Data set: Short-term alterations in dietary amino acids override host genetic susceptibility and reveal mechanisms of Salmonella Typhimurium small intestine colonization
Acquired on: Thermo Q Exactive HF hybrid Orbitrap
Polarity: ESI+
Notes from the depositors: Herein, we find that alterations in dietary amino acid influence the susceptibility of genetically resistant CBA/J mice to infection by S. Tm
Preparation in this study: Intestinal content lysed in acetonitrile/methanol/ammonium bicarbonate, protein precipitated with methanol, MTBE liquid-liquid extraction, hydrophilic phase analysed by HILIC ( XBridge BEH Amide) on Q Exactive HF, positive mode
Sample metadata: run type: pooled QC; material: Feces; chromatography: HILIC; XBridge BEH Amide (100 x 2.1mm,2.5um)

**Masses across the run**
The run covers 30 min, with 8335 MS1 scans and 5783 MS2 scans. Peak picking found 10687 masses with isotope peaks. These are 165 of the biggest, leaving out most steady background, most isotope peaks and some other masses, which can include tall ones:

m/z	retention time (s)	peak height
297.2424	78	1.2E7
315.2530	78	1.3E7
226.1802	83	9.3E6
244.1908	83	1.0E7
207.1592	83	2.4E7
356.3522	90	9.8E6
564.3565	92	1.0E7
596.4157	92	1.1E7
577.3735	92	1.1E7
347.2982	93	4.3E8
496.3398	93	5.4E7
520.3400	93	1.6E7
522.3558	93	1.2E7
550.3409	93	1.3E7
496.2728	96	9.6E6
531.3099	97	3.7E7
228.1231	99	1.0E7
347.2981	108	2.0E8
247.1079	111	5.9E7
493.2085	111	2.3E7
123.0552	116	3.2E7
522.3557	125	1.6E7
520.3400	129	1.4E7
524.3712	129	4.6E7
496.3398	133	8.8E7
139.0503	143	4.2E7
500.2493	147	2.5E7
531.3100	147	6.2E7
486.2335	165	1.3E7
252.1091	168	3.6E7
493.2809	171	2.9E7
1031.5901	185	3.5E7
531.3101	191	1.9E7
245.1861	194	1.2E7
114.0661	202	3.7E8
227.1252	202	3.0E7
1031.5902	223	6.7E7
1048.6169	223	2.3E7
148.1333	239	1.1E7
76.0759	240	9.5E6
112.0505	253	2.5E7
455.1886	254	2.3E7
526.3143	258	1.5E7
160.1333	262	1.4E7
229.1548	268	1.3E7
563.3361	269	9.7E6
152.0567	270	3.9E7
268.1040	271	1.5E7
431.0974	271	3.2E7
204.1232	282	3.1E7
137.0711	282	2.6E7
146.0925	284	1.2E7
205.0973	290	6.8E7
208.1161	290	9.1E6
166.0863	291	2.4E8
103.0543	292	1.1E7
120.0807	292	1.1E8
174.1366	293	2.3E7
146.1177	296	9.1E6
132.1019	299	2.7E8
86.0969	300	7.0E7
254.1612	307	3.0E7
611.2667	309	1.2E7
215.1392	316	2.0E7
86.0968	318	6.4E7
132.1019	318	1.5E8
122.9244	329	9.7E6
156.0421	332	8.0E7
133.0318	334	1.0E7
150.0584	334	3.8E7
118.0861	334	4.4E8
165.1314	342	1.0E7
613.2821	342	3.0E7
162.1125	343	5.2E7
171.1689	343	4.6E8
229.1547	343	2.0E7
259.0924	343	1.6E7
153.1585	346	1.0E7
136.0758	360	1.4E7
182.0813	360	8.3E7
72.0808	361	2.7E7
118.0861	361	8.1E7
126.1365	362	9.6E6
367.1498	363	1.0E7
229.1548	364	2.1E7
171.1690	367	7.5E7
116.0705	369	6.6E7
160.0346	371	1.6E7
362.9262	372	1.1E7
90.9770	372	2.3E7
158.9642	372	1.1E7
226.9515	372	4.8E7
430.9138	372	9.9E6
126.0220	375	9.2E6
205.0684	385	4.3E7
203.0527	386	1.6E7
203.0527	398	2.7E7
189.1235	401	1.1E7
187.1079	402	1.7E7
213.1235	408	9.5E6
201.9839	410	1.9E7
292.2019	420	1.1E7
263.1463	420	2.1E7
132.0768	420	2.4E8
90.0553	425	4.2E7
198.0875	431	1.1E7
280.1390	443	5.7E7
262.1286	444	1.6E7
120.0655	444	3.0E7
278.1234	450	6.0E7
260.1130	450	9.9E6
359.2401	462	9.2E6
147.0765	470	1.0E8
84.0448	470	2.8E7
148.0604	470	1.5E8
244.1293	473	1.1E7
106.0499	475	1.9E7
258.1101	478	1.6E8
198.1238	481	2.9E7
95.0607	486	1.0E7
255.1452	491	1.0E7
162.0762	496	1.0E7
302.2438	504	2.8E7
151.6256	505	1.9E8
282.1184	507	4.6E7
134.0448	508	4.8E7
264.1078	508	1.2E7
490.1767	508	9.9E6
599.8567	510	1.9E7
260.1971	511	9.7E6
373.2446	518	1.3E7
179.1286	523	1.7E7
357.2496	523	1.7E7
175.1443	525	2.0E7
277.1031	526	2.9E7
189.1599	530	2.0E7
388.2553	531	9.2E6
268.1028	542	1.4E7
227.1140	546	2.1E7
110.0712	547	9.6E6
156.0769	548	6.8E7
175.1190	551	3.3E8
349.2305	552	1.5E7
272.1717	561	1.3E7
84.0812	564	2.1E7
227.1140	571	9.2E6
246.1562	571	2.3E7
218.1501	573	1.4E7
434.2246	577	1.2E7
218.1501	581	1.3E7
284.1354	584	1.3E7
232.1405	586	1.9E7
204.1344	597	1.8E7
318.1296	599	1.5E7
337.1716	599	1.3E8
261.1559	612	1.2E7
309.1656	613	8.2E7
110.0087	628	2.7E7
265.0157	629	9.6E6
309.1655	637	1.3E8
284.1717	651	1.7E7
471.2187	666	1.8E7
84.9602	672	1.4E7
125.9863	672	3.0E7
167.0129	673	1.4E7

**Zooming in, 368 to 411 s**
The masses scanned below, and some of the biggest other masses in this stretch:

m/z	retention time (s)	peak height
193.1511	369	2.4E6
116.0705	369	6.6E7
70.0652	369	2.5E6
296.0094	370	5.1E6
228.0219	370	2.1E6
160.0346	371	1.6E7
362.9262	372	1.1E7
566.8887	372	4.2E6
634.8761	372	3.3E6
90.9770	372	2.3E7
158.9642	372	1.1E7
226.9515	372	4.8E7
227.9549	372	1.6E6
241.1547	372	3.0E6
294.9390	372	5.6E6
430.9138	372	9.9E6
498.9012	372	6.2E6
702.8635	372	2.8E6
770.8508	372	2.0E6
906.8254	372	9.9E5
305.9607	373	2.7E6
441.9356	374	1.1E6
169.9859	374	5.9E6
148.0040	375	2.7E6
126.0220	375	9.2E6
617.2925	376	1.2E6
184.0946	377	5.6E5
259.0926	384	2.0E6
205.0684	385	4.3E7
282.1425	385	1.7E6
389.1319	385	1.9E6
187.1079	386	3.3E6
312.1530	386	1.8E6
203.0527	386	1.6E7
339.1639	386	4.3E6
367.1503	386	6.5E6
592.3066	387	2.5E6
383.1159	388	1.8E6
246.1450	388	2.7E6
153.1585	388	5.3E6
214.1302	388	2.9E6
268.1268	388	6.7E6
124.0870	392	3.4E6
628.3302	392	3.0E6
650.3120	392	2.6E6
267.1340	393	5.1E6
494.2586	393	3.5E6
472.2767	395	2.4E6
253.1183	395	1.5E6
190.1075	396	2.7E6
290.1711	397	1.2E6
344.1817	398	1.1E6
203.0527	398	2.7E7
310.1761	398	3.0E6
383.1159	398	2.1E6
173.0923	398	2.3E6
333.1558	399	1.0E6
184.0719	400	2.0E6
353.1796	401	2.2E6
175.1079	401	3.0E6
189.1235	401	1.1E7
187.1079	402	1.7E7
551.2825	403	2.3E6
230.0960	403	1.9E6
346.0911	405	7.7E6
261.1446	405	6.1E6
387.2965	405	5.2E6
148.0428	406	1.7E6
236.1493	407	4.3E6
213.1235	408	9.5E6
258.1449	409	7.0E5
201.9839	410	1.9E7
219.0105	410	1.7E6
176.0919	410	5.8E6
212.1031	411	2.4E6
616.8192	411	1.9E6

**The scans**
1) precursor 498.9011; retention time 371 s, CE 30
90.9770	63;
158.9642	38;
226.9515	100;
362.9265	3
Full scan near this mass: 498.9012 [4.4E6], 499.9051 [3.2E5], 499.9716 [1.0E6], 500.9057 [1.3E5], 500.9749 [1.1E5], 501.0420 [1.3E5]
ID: Reads as salt cluster ion.

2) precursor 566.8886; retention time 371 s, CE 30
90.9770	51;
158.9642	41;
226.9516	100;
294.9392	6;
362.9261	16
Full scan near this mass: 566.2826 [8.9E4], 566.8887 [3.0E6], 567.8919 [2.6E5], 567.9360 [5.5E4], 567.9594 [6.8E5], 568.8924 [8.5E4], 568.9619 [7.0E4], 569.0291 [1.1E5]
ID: Reads as salt cluster ion.

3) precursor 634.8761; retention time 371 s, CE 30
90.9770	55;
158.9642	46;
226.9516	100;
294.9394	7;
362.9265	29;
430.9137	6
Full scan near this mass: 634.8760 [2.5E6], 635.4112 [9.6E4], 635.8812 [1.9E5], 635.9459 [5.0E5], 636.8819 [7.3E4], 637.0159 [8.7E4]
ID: Reads as salt cluster ion.

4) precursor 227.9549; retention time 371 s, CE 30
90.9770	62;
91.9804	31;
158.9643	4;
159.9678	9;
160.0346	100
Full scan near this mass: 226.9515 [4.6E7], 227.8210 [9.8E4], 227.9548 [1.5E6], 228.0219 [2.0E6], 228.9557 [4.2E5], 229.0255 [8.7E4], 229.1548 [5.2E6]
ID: Reads as inorganic or metal-containing ion. The spectrum may be mixed.

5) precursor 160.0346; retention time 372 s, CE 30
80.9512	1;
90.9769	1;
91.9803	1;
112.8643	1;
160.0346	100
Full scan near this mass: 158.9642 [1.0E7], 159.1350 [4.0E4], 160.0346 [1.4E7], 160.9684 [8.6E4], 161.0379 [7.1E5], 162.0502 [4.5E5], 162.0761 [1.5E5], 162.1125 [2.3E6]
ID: Reads as inorganic or metal-containing ion.

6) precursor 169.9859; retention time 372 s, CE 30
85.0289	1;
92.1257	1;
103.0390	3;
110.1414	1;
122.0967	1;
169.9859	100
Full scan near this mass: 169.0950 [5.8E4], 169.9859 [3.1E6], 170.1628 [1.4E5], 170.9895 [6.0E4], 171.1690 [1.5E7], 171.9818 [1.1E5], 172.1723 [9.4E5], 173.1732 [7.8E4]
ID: Not annotated.

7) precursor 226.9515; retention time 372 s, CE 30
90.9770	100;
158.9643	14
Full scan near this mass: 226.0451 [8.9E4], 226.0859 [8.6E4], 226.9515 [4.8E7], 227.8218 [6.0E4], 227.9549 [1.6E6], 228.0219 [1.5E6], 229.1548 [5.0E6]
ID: Reads as salt cluster ion.

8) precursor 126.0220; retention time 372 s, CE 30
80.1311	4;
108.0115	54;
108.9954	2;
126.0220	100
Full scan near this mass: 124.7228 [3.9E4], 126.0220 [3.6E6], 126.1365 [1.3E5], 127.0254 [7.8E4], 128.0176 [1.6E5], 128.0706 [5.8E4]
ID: [M+H]+ of C2H7NO3S; probably Taurine, NCCS(=O)(=O)O or a near isomer. Class: Organic sulfonic acids and derivatives.
Fragment ions: 126.0220 precursor | 108.9954 C2H5O3S+ | 108.0115 C2H6NO2S+
Structure candidates for C2H7NO3S [M+H]+, most likely first: Taurine, NCCS(=O)(=O)O, p=0.47 | none of these, p=0.53

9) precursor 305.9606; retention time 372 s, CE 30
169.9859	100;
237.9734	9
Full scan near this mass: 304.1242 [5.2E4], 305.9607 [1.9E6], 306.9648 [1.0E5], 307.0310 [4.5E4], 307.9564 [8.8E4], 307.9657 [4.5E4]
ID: Reads as inorganic or metal-containing ion. A better scan would help confirm this.

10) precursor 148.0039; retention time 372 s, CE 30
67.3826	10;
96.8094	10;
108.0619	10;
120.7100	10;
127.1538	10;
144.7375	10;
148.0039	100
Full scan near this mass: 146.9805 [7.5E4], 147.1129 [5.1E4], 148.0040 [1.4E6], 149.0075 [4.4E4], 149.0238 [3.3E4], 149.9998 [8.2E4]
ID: Elutes with scan 8, and together they fit one molecule, C2H7NO3S, as [M+H]+ there and [M+Na]+ here. So this ion is probably C2H7NNaO3S+.

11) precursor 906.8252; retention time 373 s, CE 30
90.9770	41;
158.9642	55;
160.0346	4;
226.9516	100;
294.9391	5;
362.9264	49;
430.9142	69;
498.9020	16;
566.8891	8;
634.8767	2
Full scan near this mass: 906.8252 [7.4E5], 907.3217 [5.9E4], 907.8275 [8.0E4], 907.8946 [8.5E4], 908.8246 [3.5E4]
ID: Reads as salt cluster ion.

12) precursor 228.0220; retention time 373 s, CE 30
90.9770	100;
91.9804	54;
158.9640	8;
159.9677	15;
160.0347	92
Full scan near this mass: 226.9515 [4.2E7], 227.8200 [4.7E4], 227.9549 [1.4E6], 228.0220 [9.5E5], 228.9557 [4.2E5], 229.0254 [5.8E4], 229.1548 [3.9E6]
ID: Reads as inorganic or metal-containing ion. The spectrum may be mixed.

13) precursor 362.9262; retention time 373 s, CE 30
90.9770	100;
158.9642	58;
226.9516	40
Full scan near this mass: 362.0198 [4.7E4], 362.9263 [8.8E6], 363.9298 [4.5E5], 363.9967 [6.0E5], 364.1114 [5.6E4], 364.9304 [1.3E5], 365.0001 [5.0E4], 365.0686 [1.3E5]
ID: Reads as salt cluster ion.

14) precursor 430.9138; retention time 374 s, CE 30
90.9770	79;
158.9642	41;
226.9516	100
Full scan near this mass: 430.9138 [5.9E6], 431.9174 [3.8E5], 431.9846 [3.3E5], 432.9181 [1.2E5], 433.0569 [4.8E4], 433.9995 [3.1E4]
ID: Reads as salt cluster ion.

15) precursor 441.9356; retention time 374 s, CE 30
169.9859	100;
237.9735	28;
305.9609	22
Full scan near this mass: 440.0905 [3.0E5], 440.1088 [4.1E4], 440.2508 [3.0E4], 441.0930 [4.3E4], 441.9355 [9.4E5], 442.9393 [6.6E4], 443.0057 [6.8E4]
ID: Reads as inorganic or metal-containing ion.

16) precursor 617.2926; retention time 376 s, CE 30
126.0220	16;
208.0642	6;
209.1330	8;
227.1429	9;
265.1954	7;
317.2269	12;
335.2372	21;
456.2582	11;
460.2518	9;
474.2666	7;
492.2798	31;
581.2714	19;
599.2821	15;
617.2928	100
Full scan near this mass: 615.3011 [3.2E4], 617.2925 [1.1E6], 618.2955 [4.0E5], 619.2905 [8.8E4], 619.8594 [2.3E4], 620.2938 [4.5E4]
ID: Mass differences fit H2O to 599.2821, 2 H2O to 581.2714.

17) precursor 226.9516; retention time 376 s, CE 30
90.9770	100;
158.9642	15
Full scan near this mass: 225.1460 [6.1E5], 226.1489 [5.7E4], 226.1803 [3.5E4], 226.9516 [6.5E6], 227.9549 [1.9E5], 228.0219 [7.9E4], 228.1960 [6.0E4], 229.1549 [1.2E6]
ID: Reads as salt cluster ion.

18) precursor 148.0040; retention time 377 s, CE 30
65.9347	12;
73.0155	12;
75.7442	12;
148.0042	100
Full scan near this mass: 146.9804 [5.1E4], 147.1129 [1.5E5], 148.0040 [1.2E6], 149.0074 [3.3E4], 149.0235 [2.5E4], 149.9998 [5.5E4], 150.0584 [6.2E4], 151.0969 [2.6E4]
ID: Comes out with scan 8, and the two masses fit one molecule, C2H7NO3S, as [M+H]+ there and [M+Na]+ here. That would make the ion C2H7NNaO3S+.

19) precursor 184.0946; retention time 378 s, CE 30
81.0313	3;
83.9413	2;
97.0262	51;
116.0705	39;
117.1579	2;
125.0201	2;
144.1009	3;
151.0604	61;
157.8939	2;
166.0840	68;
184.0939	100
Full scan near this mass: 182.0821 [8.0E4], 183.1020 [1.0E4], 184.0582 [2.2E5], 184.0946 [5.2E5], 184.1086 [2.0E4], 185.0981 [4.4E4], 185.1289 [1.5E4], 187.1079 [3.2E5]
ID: Ion C7H15NNaO3+, likely [M+Na]+ of C7H15NO3; structure open. Class: Carboxylic acids and derivatives. A better scan would help confirm this.
Fragment ions: 184.0939 precursor | 166.0840 C7H13NNaO2+ | 116.0705 C5H10NO2+ | 97.0262 C3H6NaO2+

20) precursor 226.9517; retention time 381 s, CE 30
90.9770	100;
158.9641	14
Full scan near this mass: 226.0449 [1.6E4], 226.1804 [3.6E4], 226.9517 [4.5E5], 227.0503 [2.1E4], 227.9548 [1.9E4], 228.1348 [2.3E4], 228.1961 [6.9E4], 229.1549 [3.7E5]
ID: Reads as salt cluster ion.

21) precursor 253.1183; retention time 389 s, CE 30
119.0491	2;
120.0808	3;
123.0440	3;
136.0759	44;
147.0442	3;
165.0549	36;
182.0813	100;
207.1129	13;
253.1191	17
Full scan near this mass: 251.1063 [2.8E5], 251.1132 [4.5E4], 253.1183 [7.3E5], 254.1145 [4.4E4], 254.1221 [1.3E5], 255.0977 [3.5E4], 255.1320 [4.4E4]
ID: Ion C12H17N2O4+, likely [M+H]+ of C12H16N2O4; structure open. Class: Carboxylic acids and derivatives.
Fragment ions: 253.1191 precursor | 207.1129 C11H15N2O2+ | 182.0813 C9H12NO3+ | 165.0549 C9H9O3+ | 136.0759 C8H10NO+
Structure candidates for C12H16N2O4 [M+H]+, most likely first: CC(N)C(=O)NC(Cc1ccc(O)cc1)C(=O)O, p=0.50 | CNCC(=O)NC(Cc1ccc(O)cc1)C(=O)O, p=0.03 | none of these, p=0.47

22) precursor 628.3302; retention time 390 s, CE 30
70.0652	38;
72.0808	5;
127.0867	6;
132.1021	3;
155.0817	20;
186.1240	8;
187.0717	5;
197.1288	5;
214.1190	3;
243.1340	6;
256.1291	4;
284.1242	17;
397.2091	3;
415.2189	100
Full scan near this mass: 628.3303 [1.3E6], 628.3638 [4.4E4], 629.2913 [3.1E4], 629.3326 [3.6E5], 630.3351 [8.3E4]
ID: Ion C27H46N7O10+, likely [M+H]+ of C27H45N7O10; structure open. Class: Carboxylic acids and derivatives.
Fragment ions: 415.2189 C18H31N4O7+ | 284.1242 C12H18N3O5+ | 243.1340 C11H19N2O4+ | 197.1288 C10H17N2O2+ | 187.0717 C7H11N2O4+ | 186.1240 C8H16N3O2+ | 155.0817 C7H11N2O2+ | 127.0867 C6H11N2O+ | 72.0808 C4H10N+ | 70.0652 C4H8N+

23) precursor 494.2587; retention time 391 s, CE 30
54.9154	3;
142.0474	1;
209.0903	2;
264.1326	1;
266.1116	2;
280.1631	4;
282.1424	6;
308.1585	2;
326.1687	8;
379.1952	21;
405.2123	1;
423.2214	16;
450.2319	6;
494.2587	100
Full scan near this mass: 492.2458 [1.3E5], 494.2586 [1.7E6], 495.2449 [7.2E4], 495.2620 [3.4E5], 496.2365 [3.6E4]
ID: Ion C21H37N5NaO7+, likely [M+Na]+ of C21H37N5O7; structure open. Class: Polypeptides.
Fragment ions: 494.2587 precursor | 450.2319 C19H33N5NaO6+ | 423.2214 C18H32N4NaO6+ | 379.1952 C16H28N4NaO5+ | 326.1687 C13H25N3NaO5+ | 308.1585 C13H23N3NaO4+ | 282.1424 C11H21N3NaO4+ | 280.1631 C12H23N3NaO3+ | 266.1116 C10H17N3NaO4+ | 264.1326 C11H19N3NaO3+ | 209.0903 C8H14N2NaO3+ | 142.0474 C4H9NNaO3+

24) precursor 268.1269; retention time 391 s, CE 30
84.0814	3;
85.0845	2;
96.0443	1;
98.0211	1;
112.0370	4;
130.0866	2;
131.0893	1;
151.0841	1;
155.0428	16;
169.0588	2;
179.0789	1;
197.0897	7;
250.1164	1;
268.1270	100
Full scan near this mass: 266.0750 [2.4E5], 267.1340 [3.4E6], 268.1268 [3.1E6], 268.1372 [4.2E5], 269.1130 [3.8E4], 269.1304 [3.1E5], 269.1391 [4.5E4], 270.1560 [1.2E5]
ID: Ion C10H19N3NaO4+, likely [M+Na]+ of C10H19N3O4; structure open.
Fragment ions: 268.1270 precursor | 250.1164 C10H17N3NaO3+ | 197.0897 C7H14N2NaO3+ | 179.0789 C7H12N2NaO2+ | 169.0588 C5H10N2NaO3+ | 155.0428 C4H8N2NaO3+ | 151.0841 C6H12N2NaO+ | 130.0866 C6H12NO2+ | 112.0370 C3H7NNaO2+ | 98.0211 C2H5NNaO2+ | 96.0443 C5H6NO+ | 84.0814 C5H10N+

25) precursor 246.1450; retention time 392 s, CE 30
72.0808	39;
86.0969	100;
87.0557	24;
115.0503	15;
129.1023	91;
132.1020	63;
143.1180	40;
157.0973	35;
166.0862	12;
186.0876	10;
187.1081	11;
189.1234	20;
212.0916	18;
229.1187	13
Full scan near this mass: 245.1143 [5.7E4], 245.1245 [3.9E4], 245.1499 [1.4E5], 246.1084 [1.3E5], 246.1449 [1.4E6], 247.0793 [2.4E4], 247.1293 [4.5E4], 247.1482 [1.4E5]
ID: Appears at about the same time as scan 24, and together they fit one molecule, C10H19N3O4, as [M+Na]+ there and [M+H]+ here. The ion is then C10H20N3O4+.
Fragment ions: 229.1187 C10H17N2O4+ | 189.1234 C8H17N2O3+ | 187.1081 C8H15N2O3+ | 186.0876 C7H12N3O3+ | 166.0862 C9H12NO2+ | 157.0973 C7H13N2O2+ | 143.1180 C7H15N2O+ | 132.1020 C6H14NO2+ | 129.1023 C6H13N2O+ | 115.0503 C4H7N2O2+ | 87.0557 C3H7N2O+ | 86.0969 C5H12N+ | 72.0808 C4H10N+

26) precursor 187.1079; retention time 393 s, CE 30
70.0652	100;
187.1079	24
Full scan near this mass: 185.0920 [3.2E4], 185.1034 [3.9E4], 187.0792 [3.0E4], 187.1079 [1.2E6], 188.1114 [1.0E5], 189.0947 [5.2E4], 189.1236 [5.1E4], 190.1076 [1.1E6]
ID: Ion formula C8H15N2O3+; adduct and structure open.
Fragment ions: 187.1079 precursor | 70.0652 C4H8N+
Structure candidates for C8H14N2O3 [M+H]+, most likely first: Alanyl-proline, CC(N)C(=O)N1CCCC1C(=O)O, p=0.15 | Methyl prolylglycinate, COC(=O)CNC(=O)C1CCCN1, p=0.08 | none of these, p=0.77

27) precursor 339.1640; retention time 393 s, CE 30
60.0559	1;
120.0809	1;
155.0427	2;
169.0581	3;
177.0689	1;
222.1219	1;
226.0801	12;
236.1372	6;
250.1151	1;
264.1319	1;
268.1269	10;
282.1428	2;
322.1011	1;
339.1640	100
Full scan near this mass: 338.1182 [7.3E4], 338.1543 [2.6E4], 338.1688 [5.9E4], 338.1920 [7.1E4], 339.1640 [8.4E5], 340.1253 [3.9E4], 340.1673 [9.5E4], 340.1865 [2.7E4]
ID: Ion C13H24N4NaO5+, likely [M+Na]+ of C13H24N4O5; structure open.
Fragment ions: 339.1640 precursor | 282.1428 C11H21N3NaO4+ | 268.1269 C10H19N3NaO4+ | 264.1319 C11H19N3NaO3+ | 236.1372 C10H19N3NaO2+ | 226.0801 C7H13N3NaO4+ | 222.1219 C9H17N3NaO2+ | 169.0581 C5H10N2NaO3+ | 155.0427 C4H8N2NaO3+ | 120.0809 C8H10N+

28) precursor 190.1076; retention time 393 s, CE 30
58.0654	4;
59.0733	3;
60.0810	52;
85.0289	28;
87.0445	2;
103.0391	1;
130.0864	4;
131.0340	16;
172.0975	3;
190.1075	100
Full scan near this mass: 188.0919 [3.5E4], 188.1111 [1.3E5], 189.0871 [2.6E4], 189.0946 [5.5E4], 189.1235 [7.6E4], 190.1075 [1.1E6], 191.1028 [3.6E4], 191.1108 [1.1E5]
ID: Ion formula C8H16NO4+; adduct and structure open.
Fragment ions: 190.1075 precursor | 172.0975 C8H14NO3+ | 131.0340 C5H7O4+ | 130.0864 C6H12NO2+ | 87.0445 C4H7O2+ | 85.0289 C4H5O2+ | 60.0810 C3H10N+ | 58.0654 C3H8N+

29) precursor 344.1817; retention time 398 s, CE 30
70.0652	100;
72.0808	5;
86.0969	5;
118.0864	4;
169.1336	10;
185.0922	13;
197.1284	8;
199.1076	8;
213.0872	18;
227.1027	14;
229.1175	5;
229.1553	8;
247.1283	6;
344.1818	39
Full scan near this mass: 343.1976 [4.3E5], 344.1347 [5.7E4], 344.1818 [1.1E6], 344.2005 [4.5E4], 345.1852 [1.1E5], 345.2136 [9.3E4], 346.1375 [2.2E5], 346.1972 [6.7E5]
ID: [M+H]+ of C15H25N3O6; probably Pro-Glu-Val, CC(C)C(NC(=O)C(CCC(=O)O)NC(=O)C1CCCN1)C(=O)O or a near isomer.
Fragment ions: 344.1818 precursor | 247.1283 C10H19N2O5+ | 229.1553 C11H21N2O3+ | 227.1027 C10H15N2O4+ | 213.0872 C9H13N2O4+ | 199.1076 C9H15N2O3+ | 197.1284 C10H17N2O2+ | 185.0922 C8H13N2O3+ | 169.1336 C9H17N2O+ | 118.0864 C5H12NO2+ | 86.0969 C5H12N+ | 72.0808 C4H10N+ | 70.0652 C4H8N+

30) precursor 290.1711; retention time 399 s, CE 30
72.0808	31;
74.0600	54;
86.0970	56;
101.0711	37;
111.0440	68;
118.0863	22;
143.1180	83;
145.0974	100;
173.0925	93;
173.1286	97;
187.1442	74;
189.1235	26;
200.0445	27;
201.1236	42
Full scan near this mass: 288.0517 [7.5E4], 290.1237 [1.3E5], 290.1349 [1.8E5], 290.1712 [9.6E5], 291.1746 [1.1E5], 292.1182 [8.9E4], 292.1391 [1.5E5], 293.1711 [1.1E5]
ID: Ion C12H24N3O5+, likely [M+H]+ of C12H23N3O5; structure open. A better scan would help confirm this.
Fragment ions: 201.1236 C9H17N2O3+ | 189.1235 C8H17N2O3+ | 187.1442 C9H19N2O2+ | 173.1286 C8H17N2O2+ | 173.0925 C7H13N2O3+ | 145.0974 C6H13N2O2+ | 143.1180 C7H15N2O+ | 118.0863 C5H12NO2+ | 111.0440 C6H7O2+ | 101.0711 C4H9N2O+ | 86.0970 C5H12N+ | 74.0600 C3H8NO+ | 72.0808 C4H10N+

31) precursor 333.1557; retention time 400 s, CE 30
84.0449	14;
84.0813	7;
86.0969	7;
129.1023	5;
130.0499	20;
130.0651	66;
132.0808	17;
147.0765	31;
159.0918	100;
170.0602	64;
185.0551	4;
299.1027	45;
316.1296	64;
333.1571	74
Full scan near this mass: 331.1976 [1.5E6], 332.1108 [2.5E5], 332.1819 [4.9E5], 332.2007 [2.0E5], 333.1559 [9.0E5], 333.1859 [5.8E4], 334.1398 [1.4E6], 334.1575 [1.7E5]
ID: Tentatively tryptophylglutamine, NC(=O)CCC(NC(=O)C(N)Cc1c[nH]c2ccccc12)C(=O)O or a related isomer (C16H20N4O4, [M+H]+). Class: Carboxylic acids and derivatives.
Fragment ions: 333.1571 precursor | 316.1296 C16H18N3O4+ | 185.0551 C7H9N2O4+ | 170.0602 C11H8NO+ | 159.0918 C10H11N2+ | 147.0765 C5H11N2O3+ | 132.0808 C9H10N+ | 130.0651 C9H8N+ | 130.0499 C5H8NO3+ | 129.1023 C6H13N2O+ | 86.0969 C5H12N+ | 84.0813 C5H10N+ | 84.0449 C4H6NO+

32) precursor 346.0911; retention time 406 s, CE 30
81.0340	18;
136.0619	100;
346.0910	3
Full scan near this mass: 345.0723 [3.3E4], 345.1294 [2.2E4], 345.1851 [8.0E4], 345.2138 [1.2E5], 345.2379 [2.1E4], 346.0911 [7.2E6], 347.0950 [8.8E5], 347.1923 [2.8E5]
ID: Tentatively COP(=O)(O)OC1CC(n2cnc3c(N)ncnc32)OC1CO or a related isomer (C11H16N5O6P, [M+H]+).
Fragment ions: 346.0910 precursor | 136.0619 C5H6N5+ | 81.0340 C5H5O+
Structure candidates for C11H16N5O6P [M+H]+, most likely first: COP(=O)(O)OC1CC(n2cnc3c(N)ncnc32)OC1CO, p=0.41 | COP(=O)(O)OCC1OC(n2cnc3c(N)ncnc32)CC1O, p=0.06 | none of these, p=0.53

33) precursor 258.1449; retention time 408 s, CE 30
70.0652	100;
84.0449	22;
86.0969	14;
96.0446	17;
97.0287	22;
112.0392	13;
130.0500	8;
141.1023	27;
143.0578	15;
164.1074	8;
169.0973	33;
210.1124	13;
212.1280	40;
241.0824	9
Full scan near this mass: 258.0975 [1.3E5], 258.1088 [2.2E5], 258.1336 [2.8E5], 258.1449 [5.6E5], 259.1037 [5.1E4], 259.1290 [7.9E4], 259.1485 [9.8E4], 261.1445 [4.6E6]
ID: Tentative formulas, best first: C11H20N3O4+ 0.85. Top candidate: [M+H]+ of C11H19N3O4. Assuming C11H20N3O4+: peaks explained: 169.0973 C8H13N2O2+, 164.1074 C10H14NO+, 141.1023 C7H13N2O+, 130.0500 C5H8NO3+, 112.0392 C5H6NO2+, 97.0287 C5H5O2+, 96.0446 C5H6NO+, 86.0969 C5H12N+, 84.0449 C4H6NO+, 70.0652 C4H8N+. The spectrum may be mixed.

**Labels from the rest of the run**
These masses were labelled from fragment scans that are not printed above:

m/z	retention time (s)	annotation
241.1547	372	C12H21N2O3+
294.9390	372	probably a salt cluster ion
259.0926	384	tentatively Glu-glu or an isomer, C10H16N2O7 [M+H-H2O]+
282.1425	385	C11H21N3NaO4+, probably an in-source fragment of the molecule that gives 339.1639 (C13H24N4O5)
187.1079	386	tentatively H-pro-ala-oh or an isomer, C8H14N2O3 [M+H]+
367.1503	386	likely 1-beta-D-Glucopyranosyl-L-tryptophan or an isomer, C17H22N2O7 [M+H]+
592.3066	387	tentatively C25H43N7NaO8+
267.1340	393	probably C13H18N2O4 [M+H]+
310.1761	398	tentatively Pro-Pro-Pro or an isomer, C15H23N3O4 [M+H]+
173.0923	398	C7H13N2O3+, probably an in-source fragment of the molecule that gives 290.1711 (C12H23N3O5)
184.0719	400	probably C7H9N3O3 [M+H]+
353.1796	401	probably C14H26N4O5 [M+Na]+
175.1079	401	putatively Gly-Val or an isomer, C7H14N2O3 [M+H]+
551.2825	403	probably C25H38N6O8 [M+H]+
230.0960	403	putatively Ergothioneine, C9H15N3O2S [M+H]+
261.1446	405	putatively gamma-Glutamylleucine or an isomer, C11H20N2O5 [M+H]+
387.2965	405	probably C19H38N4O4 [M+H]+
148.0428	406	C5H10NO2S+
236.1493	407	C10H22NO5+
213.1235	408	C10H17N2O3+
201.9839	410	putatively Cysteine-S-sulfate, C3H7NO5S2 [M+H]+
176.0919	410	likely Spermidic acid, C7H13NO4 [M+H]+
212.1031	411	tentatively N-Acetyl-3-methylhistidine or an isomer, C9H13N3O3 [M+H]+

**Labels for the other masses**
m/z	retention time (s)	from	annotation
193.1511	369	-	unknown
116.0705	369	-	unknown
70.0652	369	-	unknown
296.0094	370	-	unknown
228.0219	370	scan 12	probably an inorganic or metal-containing ion
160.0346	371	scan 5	probably an inorganic or metal-containing ion
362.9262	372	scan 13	probably a salt cluster ion
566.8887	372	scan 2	probably a salt cluster ion
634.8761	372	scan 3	probably a salt cluster ion
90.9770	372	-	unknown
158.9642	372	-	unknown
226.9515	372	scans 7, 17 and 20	probably a salt cluster ion
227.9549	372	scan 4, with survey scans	probably an isotope peak of 226.9515
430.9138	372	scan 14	probably a salt cluster ion
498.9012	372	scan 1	probably a salt cluster ion
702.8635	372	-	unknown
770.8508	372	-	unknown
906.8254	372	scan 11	probably a salt cluster ion
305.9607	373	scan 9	probably an inorganic or metal-containing ion
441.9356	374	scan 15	probably an inorganic or metal-containing ion
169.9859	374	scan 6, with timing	probably [M+2Na-H]+ of the molecule that gives 126.0220 (likely Taurine or an isomer)
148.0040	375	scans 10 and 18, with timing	probably [M+Na]+ of the molecule that gives 126.0220 (likely Taurine or an isomer)
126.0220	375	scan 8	likely Taurine or an isomer, C2H7NO3S [M+H]+
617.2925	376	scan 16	unknown
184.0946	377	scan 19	probably C7H15NO3 [M+Na]+
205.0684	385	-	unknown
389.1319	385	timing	probably [M+Na]+ of the molecule that gives 367.1503 (likely 1-beta-D-Glucopyranosyl-L-tryptophan or an isomer)
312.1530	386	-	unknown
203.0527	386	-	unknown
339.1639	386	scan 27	probably C13H24N4O5 [M+Na]+
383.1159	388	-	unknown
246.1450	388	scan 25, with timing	probably [M+H]+ of the molecule that gives 268.1268 (C10H19N3O4)
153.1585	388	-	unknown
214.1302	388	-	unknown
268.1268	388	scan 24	probably C10H19N3O4 [M+Na]+
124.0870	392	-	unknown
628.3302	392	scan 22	probably C27H45N7O10 [M+H]+
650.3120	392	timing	probably [M+Na]+ of the molecule that gives 628.3302 (C27H45N7O10)
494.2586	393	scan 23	probably C21H37N5O7 [M+Na]+
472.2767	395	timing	probably [M+H]+ of the molecule that gives 494.2586 (C21H37N5O7)
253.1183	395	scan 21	probably C12H16N2O4 [M+H]+
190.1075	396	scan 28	C8H16NO4+
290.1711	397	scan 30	probably C12H23N3O5 [M+H]+
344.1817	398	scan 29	likely Pro-Glu-Val or an isomer, C15H25N3O6 [M+H]+
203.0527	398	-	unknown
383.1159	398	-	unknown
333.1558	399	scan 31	tentatively tryptophylglutamine or an isomer, C16H20N4O4 [M+H]+
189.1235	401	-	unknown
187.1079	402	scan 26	C8H15N2O3+
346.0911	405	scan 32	tentatively COP(=O)(O)OC1CC(n2cnc3c(N)ncnc32)OC1CO or an isomer, C11H16N5O6P [M+H]+
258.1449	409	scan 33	unknown
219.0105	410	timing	probably [M+NH4]+ of the molecule that gives 201.9839 (putatively Cysteine-S-sulfate)
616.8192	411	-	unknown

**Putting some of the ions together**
- At 375 s, 3 masses probably come from one molecule, likely Taurine or an isomer (C2H7NO3S): 126.0220 [M+H]+, 148.0040 [M+Na]+ and 169.9859 [M+2Na-H]+.
- At 386 s, 2 masses probably come from one molecule, likely 1-beta-D-Glucopyranosyl-L-tryptophan or an isomer (C17H22N2O7): 367.1503 [M+H]+ and 389.1319 [M+Na]+.
- At 386 s, 2 masses probably come from one molecule, C13H24N4O5: 339.1639 [M+Na]+ and 282.1425 fragment.
- At 388 s, 2 masses probably come from one molecule, C10H19N3O4: 268.1268 [M+Na]+ and 246.1450 [M+H]+.
- At 392 s, 2 masses probably come from one molecule, C27H45N7O10: 628.3302 [M+H]+ and 650.3120 [M+Na]+.
- At 393 s, 2 masses probably come from one molecule, C21H37N5O7: 494.2586 [M+Na]+ and 472.2767 [M+H]+.
- At 397 s, 2 masses probably come from one molecule, C12H23N3O5: 290.1711 [M+H]+ and 173.0923 fragment.
- At 410 s, 2 masses probably come from one molecule, putatively Cysteine-S-sulfate (C3H7NO5S2): 201.9839 [M+H]+ and 219.0105 [M+NH4]+.